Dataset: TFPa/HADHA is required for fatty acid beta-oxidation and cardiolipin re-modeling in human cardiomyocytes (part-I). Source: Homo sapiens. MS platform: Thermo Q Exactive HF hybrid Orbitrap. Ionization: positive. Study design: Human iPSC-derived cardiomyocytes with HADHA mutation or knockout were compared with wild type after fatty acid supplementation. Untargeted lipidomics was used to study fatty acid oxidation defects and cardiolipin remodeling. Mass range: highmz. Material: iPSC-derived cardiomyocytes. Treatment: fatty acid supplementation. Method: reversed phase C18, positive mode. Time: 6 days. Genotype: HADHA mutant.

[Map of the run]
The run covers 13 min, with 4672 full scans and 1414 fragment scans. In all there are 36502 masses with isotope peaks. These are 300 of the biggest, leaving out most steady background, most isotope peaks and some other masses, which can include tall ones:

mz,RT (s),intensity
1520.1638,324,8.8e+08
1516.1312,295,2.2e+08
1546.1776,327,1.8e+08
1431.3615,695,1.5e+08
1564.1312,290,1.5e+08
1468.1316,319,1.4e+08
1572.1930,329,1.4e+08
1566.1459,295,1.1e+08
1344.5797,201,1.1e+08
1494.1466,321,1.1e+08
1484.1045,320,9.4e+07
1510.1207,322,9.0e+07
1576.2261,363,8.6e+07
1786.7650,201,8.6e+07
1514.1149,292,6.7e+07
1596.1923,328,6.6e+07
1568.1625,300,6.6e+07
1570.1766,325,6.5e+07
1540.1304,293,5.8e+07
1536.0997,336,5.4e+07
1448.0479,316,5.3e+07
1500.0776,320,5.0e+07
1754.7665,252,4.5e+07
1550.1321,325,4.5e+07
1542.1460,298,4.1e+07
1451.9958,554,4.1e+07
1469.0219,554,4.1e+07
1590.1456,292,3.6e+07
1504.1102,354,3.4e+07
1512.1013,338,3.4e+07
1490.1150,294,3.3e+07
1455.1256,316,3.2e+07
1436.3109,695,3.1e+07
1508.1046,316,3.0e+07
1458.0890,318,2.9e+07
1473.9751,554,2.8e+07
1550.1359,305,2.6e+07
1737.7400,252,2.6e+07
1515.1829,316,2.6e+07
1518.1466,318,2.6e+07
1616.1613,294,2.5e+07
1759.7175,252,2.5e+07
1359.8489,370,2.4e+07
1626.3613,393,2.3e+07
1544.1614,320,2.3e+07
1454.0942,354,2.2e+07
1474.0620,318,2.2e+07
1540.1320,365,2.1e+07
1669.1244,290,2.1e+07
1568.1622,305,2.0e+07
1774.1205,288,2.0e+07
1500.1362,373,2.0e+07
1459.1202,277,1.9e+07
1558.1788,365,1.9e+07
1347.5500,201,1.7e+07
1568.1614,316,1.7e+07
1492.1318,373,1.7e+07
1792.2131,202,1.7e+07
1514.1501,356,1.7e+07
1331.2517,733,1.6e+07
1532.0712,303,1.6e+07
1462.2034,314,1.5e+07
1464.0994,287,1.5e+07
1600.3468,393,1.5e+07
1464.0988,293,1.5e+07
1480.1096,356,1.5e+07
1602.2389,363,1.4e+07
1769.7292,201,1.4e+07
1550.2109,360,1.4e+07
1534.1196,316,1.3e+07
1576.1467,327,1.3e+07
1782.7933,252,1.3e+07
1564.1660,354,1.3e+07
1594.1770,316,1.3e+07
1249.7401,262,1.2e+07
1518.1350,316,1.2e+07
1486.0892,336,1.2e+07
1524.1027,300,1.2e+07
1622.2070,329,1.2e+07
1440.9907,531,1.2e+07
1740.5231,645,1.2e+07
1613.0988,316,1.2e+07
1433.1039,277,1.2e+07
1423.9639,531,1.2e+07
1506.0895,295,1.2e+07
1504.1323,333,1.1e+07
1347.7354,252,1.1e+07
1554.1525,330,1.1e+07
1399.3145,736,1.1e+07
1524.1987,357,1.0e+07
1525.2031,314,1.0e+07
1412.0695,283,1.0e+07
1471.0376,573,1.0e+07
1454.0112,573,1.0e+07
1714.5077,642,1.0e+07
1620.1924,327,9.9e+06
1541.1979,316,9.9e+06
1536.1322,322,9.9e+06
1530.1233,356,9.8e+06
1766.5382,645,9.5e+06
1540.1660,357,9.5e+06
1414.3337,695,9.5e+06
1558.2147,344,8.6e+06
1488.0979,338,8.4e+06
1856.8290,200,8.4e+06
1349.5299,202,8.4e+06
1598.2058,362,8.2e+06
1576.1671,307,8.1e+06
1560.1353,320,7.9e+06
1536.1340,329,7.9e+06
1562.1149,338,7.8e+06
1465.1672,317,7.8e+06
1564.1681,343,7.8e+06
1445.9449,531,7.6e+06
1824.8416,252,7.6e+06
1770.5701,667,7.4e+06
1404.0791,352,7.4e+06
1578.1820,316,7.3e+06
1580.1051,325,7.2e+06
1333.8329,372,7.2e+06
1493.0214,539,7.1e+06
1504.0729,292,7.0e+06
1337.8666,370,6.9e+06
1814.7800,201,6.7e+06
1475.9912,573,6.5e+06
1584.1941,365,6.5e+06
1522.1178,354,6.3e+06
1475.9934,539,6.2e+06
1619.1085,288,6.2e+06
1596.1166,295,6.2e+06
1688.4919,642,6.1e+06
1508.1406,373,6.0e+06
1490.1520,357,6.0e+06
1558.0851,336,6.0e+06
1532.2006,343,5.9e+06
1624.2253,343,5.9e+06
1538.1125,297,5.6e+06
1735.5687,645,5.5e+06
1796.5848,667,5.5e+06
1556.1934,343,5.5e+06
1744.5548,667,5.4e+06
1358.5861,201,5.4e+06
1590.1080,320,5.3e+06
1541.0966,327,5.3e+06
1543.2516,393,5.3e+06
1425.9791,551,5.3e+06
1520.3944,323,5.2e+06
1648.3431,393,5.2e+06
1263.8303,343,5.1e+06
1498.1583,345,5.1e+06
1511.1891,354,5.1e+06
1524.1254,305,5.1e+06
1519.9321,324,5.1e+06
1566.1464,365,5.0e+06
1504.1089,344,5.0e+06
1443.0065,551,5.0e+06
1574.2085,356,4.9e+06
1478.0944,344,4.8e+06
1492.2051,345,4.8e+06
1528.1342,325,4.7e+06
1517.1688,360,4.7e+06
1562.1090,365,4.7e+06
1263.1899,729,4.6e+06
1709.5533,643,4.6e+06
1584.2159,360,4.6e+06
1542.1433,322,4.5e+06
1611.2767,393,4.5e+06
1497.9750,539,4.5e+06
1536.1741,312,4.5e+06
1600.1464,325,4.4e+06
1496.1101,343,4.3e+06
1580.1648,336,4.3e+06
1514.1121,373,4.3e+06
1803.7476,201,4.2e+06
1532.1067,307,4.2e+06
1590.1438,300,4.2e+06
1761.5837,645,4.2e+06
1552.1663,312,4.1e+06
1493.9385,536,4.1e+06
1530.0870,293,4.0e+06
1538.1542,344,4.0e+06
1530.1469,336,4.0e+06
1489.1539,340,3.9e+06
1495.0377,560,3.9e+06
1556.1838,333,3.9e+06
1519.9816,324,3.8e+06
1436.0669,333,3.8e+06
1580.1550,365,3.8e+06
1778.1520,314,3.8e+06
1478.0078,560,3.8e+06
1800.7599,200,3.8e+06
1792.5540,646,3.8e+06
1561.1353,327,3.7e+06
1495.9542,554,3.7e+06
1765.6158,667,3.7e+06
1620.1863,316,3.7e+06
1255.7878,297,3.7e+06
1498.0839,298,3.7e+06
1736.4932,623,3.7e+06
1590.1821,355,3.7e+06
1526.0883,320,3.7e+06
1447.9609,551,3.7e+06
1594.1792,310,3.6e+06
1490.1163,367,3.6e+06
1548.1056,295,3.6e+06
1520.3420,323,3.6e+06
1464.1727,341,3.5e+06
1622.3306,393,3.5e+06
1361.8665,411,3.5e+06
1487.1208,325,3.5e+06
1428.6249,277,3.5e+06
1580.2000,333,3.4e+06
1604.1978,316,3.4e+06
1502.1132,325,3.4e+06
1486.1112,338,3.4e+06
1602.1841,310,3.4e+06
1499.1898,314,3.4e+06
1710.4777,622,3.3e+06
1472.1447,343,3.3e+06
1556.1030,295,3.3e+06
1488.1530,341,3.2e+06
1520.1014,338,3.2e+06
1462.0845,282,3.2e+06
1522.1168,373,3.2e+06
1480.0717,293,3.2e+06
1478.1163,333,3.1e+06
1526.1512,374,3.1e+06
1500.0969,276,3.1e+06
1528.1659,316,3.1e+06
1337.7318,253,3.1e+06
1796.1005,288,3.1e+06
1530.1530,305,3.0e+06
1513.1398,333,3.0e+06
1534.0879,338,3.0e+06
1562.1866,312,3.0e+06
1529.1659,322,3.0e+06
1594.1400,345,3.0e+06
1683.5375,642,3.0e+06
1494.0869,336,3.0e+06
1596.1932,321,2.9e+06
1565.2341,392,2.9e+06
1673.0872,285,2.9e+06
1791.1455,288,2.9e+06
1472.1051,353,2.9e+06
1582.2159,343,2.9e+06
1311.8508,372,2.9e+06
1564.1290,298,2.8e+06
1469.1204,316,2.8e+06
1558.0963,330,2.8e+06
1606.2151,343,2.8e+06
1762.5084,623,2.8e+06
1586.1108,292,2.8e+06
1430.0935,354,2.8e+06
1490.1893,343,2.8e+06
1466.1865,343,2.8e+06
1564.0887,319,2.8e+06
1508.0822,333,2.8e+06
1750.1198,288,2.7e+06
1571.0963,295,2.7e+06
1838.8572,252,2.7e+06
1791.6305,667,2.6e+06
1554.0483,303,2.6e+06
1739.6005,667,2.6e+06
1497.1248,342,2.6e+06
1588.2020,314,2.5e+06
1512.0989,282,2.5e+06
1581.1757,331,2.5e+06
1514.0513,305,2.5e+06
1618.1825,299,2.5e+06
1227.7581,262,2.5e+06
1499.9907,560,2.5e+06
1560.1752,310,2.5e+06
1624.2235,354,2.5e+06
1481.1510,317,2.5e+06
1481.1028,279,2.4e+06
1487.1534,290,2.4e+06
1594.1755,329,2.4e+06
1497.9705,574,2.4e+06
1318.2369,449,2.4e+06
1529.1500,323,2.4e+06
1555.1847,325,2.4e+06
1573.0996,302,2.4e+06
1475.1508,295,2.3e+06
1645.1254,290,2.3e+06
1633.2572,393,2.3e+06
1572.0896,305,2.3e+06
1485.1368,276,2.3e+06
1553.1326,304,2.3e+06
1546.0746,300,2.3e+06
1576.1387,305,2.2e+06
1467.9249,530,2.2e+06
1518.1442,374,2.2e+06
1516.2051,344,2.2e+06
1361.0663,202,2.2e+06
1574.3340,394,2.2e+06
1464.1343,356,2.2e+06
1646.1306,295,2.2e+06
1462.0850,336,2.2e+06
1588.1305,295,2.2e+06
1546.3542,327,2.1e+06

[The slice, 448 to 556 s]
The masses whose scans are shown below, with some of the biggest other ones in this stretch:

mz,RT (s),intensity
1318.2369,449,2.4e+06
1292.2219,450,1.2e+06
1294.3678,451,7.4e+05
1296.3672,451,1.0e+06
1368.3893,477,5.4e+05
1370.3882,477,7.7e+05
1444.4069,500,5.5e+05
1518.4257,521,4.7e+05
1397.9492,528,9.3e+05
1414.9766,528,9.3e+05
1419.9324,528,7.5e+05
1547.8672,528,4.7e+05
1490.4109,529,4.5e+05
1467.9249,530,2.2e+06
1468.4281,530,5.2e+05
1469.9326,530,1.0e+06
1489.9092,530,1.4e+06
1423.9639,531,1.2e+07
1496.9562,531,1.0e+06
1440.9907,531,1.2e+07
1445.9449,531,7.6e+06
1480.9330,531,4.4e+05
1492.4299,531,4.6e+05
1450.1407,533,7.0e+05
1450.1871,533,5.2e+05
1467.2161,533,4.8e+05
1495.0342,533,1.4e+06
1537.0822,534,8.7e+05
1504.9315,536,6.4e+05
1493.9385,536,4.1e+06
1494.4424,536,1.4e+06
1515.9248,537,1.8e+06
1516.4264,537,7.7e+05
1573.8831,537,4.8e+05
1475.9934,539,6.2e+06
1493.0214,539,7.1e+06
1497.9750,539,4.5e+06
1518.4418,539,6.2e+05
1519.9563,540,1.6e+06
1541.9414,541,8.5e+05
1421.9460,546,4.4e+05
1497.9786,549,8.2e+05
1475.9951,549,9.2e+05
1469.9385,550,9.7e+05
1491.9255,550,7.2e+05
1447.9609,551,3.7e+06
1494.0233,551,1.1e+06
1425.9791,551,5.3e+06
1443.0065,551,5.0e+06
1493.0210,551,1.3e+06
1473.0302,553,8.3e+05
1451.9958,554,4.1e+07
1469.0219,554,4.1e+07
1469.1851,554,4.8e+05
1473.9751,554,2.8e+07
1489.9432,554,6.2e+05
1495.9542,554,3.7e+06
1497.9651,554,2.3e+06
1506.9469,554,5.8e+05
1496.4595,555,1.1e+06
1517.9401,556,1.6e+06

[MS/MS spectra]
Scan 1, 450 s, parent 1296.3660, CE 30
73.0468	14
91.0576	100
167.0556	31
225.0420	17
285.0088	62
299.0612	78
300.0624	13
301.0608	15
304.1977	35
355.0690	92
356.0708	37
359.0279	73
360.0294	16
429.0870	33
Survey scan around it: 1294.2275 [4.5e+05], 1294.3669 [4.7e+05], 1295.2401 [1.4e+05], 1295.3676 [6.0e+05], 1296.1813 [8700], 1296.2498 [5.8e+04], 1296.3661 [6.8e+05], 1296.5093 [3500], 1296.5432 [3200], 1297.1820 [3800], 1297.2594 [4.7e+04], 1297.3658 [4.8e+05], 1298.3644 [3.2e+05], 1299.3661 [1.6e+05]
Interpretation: Reads as siloxane background ion. Estimated probability 0.95.

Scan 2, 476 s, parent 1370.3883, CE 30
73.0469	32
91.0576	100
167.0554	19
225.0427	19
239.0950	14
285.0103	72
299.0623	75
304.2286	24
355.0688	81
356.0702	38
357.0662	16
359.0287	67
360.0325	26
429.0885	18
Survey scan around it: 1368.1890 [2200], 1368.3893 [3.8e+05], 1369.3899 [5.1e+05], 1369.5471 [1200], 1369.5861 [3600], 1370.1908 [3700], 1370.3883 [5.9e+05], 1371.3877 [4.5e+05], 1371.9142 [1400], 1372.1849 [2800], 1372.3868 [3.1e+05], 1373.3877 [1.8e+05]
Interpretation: Reads as siloxane background ion. Estimated probability 0.95.

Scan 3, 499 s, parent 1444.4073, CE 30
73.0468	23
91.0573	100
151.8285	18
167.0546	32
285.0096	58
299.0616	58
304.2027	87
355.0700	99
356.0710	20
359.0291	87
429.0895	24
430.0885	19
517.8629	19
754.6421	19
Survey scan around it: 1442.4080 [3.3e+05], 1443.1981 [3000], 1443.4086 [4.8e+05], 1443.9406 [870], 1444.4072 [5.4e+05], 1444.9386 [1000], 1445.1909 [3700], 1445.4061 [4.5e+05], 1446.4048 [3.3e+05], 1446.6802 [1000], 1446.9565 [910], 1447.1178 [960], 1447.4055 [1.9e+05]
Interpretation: Reads as siloxane background ion. Estimated probability 0.95.

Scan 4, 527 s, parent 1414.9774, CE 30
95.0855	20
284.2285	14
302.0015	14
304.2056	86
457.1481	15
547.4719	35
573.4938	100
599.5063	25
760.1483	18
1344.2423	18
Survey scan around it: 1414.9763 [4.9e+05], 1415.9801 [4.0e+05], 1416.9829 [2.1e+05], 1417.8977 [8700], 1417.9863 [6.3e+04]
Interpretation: Tentative composition C77H142NO17P2+. A better scan would help confirm this. Much of the strong signal is not assigned to this ion.

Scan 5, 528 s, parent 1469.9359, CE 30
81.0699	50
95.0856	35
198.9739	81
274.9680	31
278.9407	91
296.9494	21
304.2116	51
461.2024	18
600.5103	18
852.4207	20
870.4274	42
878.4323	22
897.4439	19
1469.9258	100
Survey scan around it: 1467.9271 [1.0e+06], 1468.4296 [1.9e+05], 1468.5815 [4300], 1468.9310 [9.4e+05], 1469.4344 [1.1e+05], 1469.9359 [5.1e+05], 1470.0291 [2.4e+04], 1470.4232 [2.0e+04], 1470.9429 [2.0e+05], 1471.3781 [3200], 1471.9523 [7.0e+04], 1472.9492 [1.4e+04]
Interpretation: Fragments with one fitting formula: 95.0856 C7H11+, 81.0699 C6H9+.

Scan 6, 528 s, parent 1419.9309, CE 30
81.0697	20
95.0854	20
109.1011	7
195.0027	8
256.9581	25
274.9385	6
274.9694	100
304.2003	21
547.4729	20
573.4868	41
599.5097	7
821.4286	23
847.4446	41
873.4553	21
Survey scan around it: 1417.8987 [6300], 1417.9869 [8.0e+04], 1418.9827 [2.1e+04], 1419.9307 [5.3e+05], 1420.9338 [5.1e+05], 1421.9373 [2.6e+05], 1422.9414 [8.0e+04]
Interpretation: Elutes with scan 4, and the two masses fit one molecule, C77H138O17P2, as [M+NH4]+ there and [M+Na]+ here. So this ion is probably C77H138NaO17P2+.
Assigned peaks:
  m/z 81.0697 C6H9+
  m/z 95.0854 C7H11+
  m/z 109.1011 C8H13+
  m/z 195.0027 C3H9NaO6P+
  m/z 256.9581 C3H8NaO8P2+
  m/z 274.9694 C3H10NaO9P2+

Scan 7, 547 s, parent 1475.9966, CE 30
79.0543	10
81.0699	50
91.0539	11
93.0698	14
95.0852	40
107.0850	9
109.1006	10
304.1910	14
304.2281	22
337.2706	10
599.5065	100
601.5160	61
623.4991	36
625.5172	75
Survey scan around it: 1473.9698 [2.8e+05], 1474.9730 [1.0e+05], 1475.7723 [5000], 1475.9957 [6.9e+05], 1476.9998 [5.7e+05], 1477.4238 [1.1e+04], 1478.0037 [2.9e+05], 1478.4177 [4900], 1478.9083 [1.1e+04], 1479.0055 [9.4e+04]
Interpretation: Tentative composition C83H145O17P2+. Another ion of the same compound would help confirm this. Much of the strong signal is not assigned to this ion.

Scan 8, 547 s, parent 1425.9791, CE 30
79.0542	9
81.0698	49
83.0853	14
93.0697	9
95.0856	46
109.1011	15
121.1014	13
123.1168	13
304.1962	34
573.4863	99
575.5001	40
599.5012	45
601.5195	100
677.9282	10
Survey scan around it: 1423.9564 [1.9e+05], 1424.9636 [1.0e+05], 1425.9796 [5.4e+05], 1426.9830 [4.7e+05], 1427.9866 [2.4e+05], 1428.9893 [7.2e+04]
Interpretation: Composition C79H143O17P2+; not identified further. Much of the strong signal is not assigned to this ion.

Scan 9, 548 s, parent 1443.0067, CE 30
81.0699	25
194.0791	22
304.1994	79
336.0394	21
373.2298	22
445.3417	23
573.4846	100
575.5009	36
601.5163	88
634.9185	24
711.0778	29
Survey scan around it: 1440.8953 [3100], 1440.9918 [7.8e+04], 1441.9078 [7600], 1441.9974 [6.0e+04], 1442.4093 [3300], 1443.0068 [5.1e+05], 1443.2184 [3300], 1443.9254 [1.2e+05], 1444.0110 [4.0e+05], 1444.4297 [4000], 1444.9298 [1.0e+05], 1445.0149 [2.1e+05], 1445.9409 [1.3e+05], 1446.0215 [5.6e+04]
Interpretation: Appears at about the same time as scan 8, and the two masses fit one molecule, C79H142O17P2, as [M+H]+ there and [M+NH4]+ here. So this ion is probably C79H146NO17P2+.

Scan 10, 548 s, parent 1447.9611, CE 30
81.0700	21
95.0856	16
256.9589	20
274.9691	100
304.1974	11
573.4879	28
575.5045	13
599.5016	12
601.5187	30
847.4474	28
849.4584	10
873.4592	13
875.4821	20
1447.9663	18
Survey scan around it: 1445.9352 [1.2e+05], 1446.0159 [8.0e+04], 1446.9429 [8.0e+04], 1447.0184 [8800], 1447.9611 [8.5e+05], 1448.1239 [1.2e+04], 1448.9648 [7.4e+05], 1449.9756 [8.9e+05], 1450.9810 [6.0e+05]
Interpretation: Appears at about the same time as scan 8, and the two masses fit one molecule, C79H142O17P2, as [M+H]+ there and [M+Na]+ here. So this ion is probably C79H142NaO17P2+.
Assigned peaks:
  m/z 81.0700 C6H9+
  m/z 95.0856 C7H11+
  m/z 256.9589 C3H8NaO8P2+
  m/z 274.9691 C3H10NaO9P2+
  m/z 1447.9663 C79H142NaO17P2+ precursor

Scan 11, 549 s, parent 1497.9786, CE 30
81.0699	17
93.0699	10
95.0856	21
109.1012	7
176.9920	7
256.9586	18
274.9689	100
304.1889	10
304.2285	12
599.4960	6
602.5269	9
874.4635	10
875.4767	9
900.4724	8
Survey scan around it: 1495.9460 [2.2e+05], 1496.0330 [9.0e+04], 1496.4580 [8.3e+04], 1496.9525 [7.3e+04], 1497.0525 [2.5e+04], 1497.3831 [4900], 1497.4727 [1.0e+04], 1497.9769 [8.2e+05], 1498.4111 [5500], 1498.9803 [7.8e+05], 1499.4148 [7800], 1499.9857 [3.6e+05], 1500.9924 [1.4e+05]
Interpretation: Tentative composition C83H144NaO17P2+. Estimated probability 0.55.
Assigned peaks:
  m/z 81.0699 C6H9+
  m/z 93.0699 C7H9+
  m/z 95.0856 C7H11+
  m/z 109.1012 C8H13+
  m/z 176.9920 C3H7NaO5P+
  m/z 256.9586 C3H8NaO8P2+
  m/z 274.9689 C3H10NaO9P2+

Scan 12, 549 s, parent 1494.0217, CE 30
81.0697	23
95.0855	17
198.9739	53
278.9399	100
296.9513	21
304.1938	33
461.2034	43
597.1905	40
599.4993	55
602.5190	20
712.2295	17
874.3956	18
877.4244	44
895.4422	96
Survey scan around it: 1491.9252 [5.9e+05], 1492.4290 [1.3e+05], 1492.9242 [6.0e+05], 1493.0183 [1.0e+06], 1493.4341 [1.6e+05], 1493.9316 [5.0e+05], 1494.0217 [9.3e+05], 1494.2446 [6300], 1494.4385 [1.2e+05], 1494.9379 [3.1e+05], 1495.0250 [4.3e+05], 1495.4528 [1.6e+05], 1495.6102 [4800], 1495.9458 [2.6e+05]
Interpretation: Tentative composition C83H148NO17P2+. What was isolated is the M+1 isotope of that ion.

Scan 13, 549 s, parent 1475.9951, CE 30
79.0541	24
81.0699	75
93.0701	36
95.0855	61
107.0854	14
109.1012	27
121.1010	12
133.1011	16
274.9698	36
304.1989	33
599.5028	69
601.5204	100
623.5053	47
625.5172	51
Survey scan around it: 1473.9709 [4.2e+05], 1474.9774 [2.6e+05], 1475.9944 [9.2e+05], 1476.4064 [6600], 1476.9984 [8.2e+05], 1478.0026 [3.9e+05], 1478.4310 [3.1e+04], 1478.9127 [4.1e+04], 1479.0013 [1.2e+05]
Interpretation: Tentative composition C83H145O17P2+. A better scan would help confirm this.

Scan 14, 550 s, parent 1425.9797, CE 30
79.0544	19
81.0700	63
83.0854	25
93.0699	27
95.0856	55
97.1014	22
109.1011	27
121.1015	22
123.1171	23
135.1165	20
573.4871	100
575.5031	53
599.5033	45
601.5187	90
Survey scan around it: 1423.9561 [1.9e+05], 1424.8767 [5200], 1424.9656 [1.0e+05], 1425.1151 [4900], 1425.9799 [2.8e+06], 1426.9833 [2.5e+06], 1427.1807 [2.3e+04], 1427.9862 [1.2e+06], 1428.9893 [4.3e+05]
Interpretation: Composition C79H143O17P2+; not identified further. Estimated probability 0.94. Class: Glycerophospholipids.
Assigned peaks:
  m/z 79.0544 C6H7+
  m/z 81.0700 C6H9+
  m/z 83.0854 C6H11+
  m/z 93.0699 C7H9+
  m/z 95.0856 C7H11+
  m/z 97.1014 C7H13+
  m/z 109.1011 C8H13+
  m/z 121.1015 C9H13+
  m/z 123.1171 C9H15+
  m/z 135.1165 C10H15+

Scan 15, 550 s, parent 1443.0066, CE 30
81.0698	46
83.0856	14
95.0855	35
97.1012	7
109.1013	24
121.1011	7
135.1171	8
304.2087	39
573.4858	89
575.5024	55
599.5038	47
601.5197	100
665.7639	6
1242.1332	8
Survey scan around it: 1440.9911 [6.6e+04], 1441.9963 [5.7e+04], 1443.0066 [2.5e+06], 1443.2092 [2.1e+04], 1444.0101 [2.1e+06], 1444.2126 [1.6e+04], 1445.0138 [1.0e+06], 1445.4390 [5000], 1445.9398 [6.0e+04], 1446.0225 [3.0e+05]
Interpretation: Comes out with scan 8, and together they fit one molecule, C79H142O17P2, as [M+H]+ there and [M+NH4]+ here. The ion is then C79H146NO17P2+.

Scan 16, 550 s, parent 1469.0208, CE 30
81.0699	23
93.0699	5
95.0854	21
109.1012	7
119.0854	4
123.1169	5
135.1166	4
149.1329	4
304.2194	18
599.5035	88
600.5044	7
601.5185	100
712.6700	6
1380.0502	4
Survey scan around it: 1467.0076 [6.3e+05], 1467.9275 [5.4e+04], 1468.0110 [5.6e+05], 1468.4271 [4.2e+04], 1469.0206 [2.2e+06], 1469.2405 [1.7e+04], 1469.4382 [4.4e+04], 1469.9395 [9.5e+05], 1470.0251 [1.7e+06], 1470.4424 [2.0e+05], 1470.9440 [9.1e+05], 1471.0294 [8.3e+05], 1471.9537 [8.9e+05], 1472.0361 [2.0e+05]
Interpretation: Composition C81H148NO17P2+; not identified further. Much of the strong signal is not assigned to this ion.

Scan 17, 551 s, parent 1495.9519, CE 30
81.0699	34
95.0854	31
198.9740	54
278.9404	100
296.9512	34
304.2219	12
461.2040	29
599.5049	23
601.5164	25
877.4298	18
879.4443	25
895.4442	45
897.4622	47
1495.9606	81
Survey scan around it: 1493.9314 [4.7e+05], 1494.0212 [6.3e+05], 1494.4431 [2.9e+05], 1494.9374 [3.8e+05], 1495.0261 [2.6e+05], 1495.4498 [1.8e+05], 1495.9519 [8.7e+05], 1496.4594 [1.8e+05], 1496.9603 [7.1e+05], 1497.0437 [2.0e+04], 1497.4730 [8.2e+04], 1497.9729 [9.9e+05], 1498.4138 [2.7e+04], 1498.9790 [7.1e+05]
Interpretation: Appears at about the same time as scan 16, and together they fit one molecule, C81H144O17P2, as [M+NH4]+ there and [M+2Na-H]+ here. Going by this scan only: Fragments with one fitting formula: 95.0854 C7H11+, 81.0699 C6H9+.

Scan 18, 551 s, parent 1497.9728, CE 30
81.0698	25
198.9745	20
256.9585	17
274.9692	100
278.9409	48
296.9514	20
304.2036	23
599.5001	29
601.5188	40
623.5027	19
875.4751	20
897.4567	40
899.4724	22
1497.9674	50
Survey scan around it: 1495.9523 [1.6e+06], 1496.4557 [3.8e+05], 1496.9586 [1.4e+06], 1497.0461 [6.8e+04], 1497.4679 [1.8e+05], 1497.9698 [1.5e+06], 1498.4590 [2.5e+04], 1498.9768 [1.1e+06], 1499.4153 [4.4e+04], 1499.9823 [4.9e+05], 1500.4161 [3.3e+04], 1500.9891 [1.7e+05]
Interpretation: Fragments with one fitting formula: 81.0698 C6H9+.

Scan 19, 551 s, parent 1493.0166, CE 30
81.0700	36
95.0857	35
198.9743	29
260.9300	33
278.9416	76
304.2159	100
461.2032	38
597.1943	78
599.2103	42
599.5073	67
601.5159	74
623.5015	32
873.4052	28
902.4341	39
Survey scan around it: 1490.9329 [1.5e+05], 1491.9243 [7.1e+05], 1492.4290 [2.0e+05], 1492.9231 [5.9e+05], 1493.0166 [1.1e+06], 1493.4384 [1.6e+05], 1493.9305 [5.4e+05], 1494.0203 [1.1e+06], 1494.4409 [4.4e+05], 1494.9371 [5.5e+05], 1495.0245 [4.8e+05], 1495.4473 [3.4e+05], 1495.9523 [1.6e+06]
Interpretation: Tentative composition C83H148NO17P2+. A better scan would help confirm this.

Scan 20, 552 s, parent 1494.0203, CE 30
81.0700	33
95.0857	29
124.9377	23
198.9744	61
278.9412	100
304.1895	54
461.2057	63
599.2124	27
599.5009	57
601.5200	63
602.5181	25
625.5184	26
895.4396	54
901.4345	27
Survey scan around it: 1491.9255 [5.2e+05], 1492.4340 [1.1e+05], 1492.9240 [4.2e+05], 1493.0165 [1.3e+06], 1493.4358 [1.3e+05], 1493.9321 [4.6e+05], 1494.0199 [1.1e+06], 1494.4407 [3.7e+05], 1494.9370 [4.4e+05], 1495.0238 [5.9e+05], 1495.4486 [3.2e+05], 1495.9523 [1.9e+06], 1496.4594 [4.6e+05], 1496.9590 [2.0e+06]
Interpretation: Tentative composition C83H148NO17P2+. What was isolated is the M+1 isotope of that ion. Estimated probability 0.73.

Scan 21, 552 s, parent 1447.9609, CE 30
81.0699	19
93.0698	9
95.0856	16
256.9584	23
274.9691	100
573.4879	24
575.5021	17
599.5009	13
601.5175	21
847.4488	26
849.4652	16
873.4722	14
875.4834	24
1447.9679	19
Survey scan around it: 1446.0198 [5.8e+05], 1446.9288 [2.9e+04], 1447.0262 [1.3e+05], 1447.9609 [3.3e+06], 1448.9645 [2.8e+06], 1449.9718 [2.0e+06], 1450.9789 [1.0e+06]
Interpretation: Comes out with scan 8, and the two masses fit one molecule, C79H142O17P2, as [M+H]+ there and [M+Na]+ here. That would make the ion C79H142NaO17P2+.
Assigned peaks:
  m/z 81.0699 C6H9+
  m/z 93.0698 C7H9+
  m/z 95.0856 C7H11+
  m/z 256.9584 C3H8NaO8P2+
  m/z 274.9691 C3H10NaO9P2+
  m/z 1447.9679 C79H142NaO17P2+ precursor

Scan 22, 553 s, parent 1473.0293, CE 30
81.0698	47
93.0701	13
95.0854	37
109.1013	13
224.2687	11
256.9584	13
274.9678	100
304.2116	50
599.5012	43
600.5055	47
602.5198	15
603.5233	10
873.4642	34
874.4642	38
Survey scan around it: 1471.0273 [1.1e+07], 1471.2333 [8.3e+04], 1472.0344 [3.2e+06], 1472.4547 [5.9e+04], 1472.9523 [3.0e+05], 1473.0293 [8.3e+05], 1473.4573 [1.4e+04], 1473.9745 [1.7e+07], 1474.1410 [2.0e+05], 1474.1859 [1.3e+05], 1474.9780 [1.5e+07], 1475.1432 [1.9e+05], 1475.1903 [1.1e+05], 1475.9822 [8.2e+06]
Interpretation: Fragments with one fitting formula: 109.1013 C8H13+, 95.0854 C7H11+, 93.0701 C7H9+, 81.0698 C6H9+.

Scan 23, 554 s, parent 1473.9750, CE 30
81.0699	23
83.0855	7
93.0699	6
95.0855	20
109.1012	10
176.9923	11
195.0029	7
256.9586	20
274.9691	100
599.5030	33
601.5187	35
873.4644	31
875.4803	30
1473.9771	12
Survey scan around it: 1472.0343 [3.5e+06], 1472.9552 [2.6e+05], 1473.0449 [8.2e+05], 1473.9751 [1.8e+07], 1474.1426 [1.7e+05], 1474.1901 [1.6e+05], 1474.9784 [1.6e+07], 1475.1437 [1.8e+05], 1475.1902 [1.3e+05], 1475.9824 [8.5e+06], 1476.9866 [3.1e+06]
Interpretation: Elutes with scan 16, and together they fit one molecule, C81H144O17P2, as [M+NH4]+ there and [M+Na]+ here. Likely the lipid CL 72:7 (C81H144O17P2, [M+Na]+). Estimated probability 0.74.
Assigned peaks:
  m/z 81.0699 C6H9+
  m/z 83.0855 C6H11+
  m/z 93.0699 C7H9+
  m/z 95.0855 C7H11+
  m/z 109.1012 C8H13+
  m/z 176.9923 C3H7NaO5P+
  m/z 195.0029 C3H9NaO6P+
  m/z 256.9586 C3H8NaO8P2+
  m/z 274.9691 C3H10NaO9P2+
  m/z 1473.9771 C81H144NaO17P2+ precursor

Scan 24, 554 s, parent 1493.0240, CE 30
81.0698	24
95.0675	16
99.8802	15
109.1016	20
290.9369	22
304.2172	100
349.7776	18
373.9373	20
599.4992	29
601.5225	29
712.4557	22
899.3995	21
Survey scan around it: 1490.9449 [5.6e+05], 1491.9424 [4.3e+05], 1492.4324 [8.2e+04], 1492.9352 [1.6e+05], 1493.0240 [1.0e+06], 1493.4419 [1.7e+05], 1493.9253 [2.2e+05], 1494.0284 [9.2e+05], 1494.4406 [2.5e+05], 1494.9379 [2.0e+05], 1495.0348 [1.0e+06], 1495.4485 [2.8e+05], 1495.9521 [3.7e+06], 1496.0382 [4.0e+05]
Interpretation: Likely the lipid CL 74:9 (C83H144O17P2, [M+NH4]+). Estimated probability 0.74.
Assigned peaks:
  m/z 81.0698 C6H9+
  m/z 109.1016 C8H13+

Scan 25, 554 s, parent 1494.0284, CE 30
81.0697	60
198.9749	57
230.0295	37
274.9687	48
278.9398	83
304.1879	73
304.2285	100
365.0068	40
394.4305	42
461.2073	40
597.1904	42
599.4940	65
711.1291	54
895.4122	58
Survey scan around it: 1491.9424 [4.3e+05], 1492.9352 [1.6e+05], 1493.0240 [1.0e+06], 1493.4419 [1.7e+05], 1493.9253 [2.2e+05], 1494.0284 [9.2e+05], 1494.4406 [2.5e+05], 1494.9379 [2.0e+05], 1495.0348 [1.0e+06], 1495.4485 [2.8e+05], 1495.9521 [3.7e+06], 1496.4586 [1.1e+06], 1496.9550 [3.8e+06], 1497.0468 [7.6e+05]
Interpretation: Tentative composition C83H148NO17P2+. What was isolated is the M+1 isotope of that ion. Estimated probability 0.74.

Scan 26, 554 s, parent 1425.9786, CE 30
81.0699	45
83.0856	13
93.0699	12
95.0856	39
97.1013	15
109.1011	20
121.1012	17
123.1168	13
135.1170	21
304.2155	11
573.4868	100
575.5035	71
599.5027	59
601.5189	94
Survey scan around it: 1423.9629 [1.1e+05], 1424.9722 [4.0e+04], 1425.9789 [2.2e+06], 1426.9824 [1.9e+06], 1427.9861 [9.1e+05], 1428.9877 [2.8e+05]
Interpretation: Composition C79H143O17P2+; not identified further. Much of the strong signal is not assigned to this ion.

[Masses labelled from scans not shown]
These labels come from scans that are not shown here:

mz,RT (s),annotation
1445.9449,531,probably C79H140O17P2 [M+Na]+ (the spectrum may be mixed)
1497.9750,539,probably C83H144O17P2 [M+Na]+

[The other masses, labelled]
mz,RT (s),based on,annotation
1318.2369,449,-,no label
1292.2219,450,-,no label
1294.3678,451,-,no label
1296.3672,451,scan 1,probably a siloxane background ion
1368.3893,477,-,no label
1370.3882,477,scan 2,probably a siloxane background ion
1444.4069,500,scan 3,probably a siloxane background ion
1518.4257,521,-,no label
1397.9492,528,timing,probably [M+H]+ of the molecule that gives 1414.9766 (tentatively C77H138O17P2)
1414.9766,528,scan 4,"tentatively C77H142NO17P2+ (the spectrum may be mixed), which with 1397.9492 and 1419.9324 fits [M+NH4]+ of C77H138O17P2"
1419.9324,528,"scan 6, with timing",probably [M+Na]+ of the molecule that gives 1414.9766 (tentatively C77H138O17P2)
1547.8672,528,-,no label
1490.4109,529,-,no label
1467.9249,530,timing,probably [M+2Na-H]+ of the molecule that gives 1445.9449 (C79H140O17P2)
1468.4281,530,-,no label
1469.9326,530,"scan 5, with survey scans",probably an isotope peak of 1467.9249
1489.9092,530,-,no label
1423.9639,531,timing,probably [M+H]+ of the molecule that gives 1445.9449 (C79H140O17P2)
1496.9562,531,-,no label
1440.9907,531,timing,probably [M+NH4]+ of the molecule that gives 1445.9449 (C79H140O17P2)
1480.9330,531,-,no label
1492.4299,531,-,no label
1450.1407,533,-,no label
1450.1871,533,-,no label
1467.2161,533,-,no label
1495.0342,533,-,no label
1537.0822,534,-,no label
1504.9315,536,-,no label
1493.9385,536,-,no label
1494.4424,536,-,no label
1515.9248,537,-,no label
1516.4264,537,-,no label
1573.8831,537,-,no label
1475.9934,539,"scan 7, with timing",probably [M+H]+ of the molecule that gives 1497.9750 (C83H144O17P2)
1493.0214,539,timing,probably [M+NH4]+ of the molecule that gives 1497.9750 (C83H144O17P2)
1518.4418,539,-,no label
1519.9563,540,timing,probably [M+2Na-H]+ of the molecule that gives 1497.9750 (C83H144O17P2)
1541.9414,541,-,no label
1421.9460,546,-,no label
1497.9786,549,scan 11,tentatively C83H144NaO17P2+
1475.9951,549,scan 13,tentatively C83H145O17P2+
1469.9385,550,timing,probably [M+2Na-H]+ of the molecule that gives 1425.9791 (C79H142O17P2)
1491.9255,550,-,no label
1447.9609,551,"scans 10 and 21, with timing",probably [M+Na]+ of the molecule that gives 1425.9791 (C79H142O17P2)
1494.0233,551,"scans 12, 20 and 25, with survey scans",probably an isotope peak of 1493.0210
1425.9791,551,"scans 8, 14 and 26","probably C79H143O17P2+ (the spectrum may be mixed), which with 1447.9609, 1443.0065 and 1469.9385 fits [M+H]+ of C79H142O17P2"
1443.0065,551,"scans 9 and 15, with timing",probably [M+NH4]+ of the molecule that gives 1425.9791 (C79H142O17P2)
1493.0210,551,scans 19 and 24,"likely CL 74:9, C83H144O17P2 [M+NH4]+"
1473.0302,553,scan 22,no label
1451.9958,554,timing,probably [M+H]+ of the molecule that gives 1473.9751 (likely CL 72:7)
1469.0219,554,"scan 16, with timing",probably [M+NH4]+ of the molecule that gives 1473.9751 (likely CL 72:7)
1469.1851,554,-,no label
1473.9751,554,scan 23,"likely CL 72:7, C81H144O17P2 [M+Na]+"
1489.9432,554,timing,probably [M+K]+ of the molecule that gives 1473.9751 (likely CL 72:7)
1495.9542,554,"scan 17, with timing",probably [M+2Na-H]+ of the molecule that gives 1473.9751 (likely CL 72:7)
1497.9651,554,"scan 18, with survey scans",probably an isotope peak of 1495.9542
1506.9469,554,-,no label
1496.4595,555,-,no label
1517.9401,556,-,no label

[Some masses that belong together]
- At 528 s, 3 masses probably come from one molecule, C77H138O17P2: 1414.9766 [M+NH4]+, 1397.9492 [M+H]+ and 1419.9324 [M+Na]+.
- At 531 s, 4 masses probably come from one molecule, C79H140O17P2: 1445.9449 [M+Na]+, 1423.9639 [M+H]+, 1440.9907 [M+NH4]+ and 1467.9249 [M+2Na-H]+.
- At 539 s, 4 masses probably come from one molecule, C83H144O17P2: 1497.9750 [M+Na]+, 1475.9934 [M+H]+, 1493.0214 [M+NH4]+ and 1519.9563 [M+2Na-H]+.
- At 551 s, 4 masses probably come from one molecule, C79H142O17P2: 1425.9791 [M+H]+, 1447.9609 [M+Na]+, 1443.0065 [M+NH4]+ and 1469.9385 [M+2Na-H]+.
- At 554 s, 5 masses probably come from one molecule, likely CL 72:7 (C81H144O17P2): 1473.9751 [M+Na]+, 1451.9958 [M+H]+, 1469.0219 [M+NH4]+, 1489.9432 [M+K]+ and 1495.9542 [M+2Na-H]+.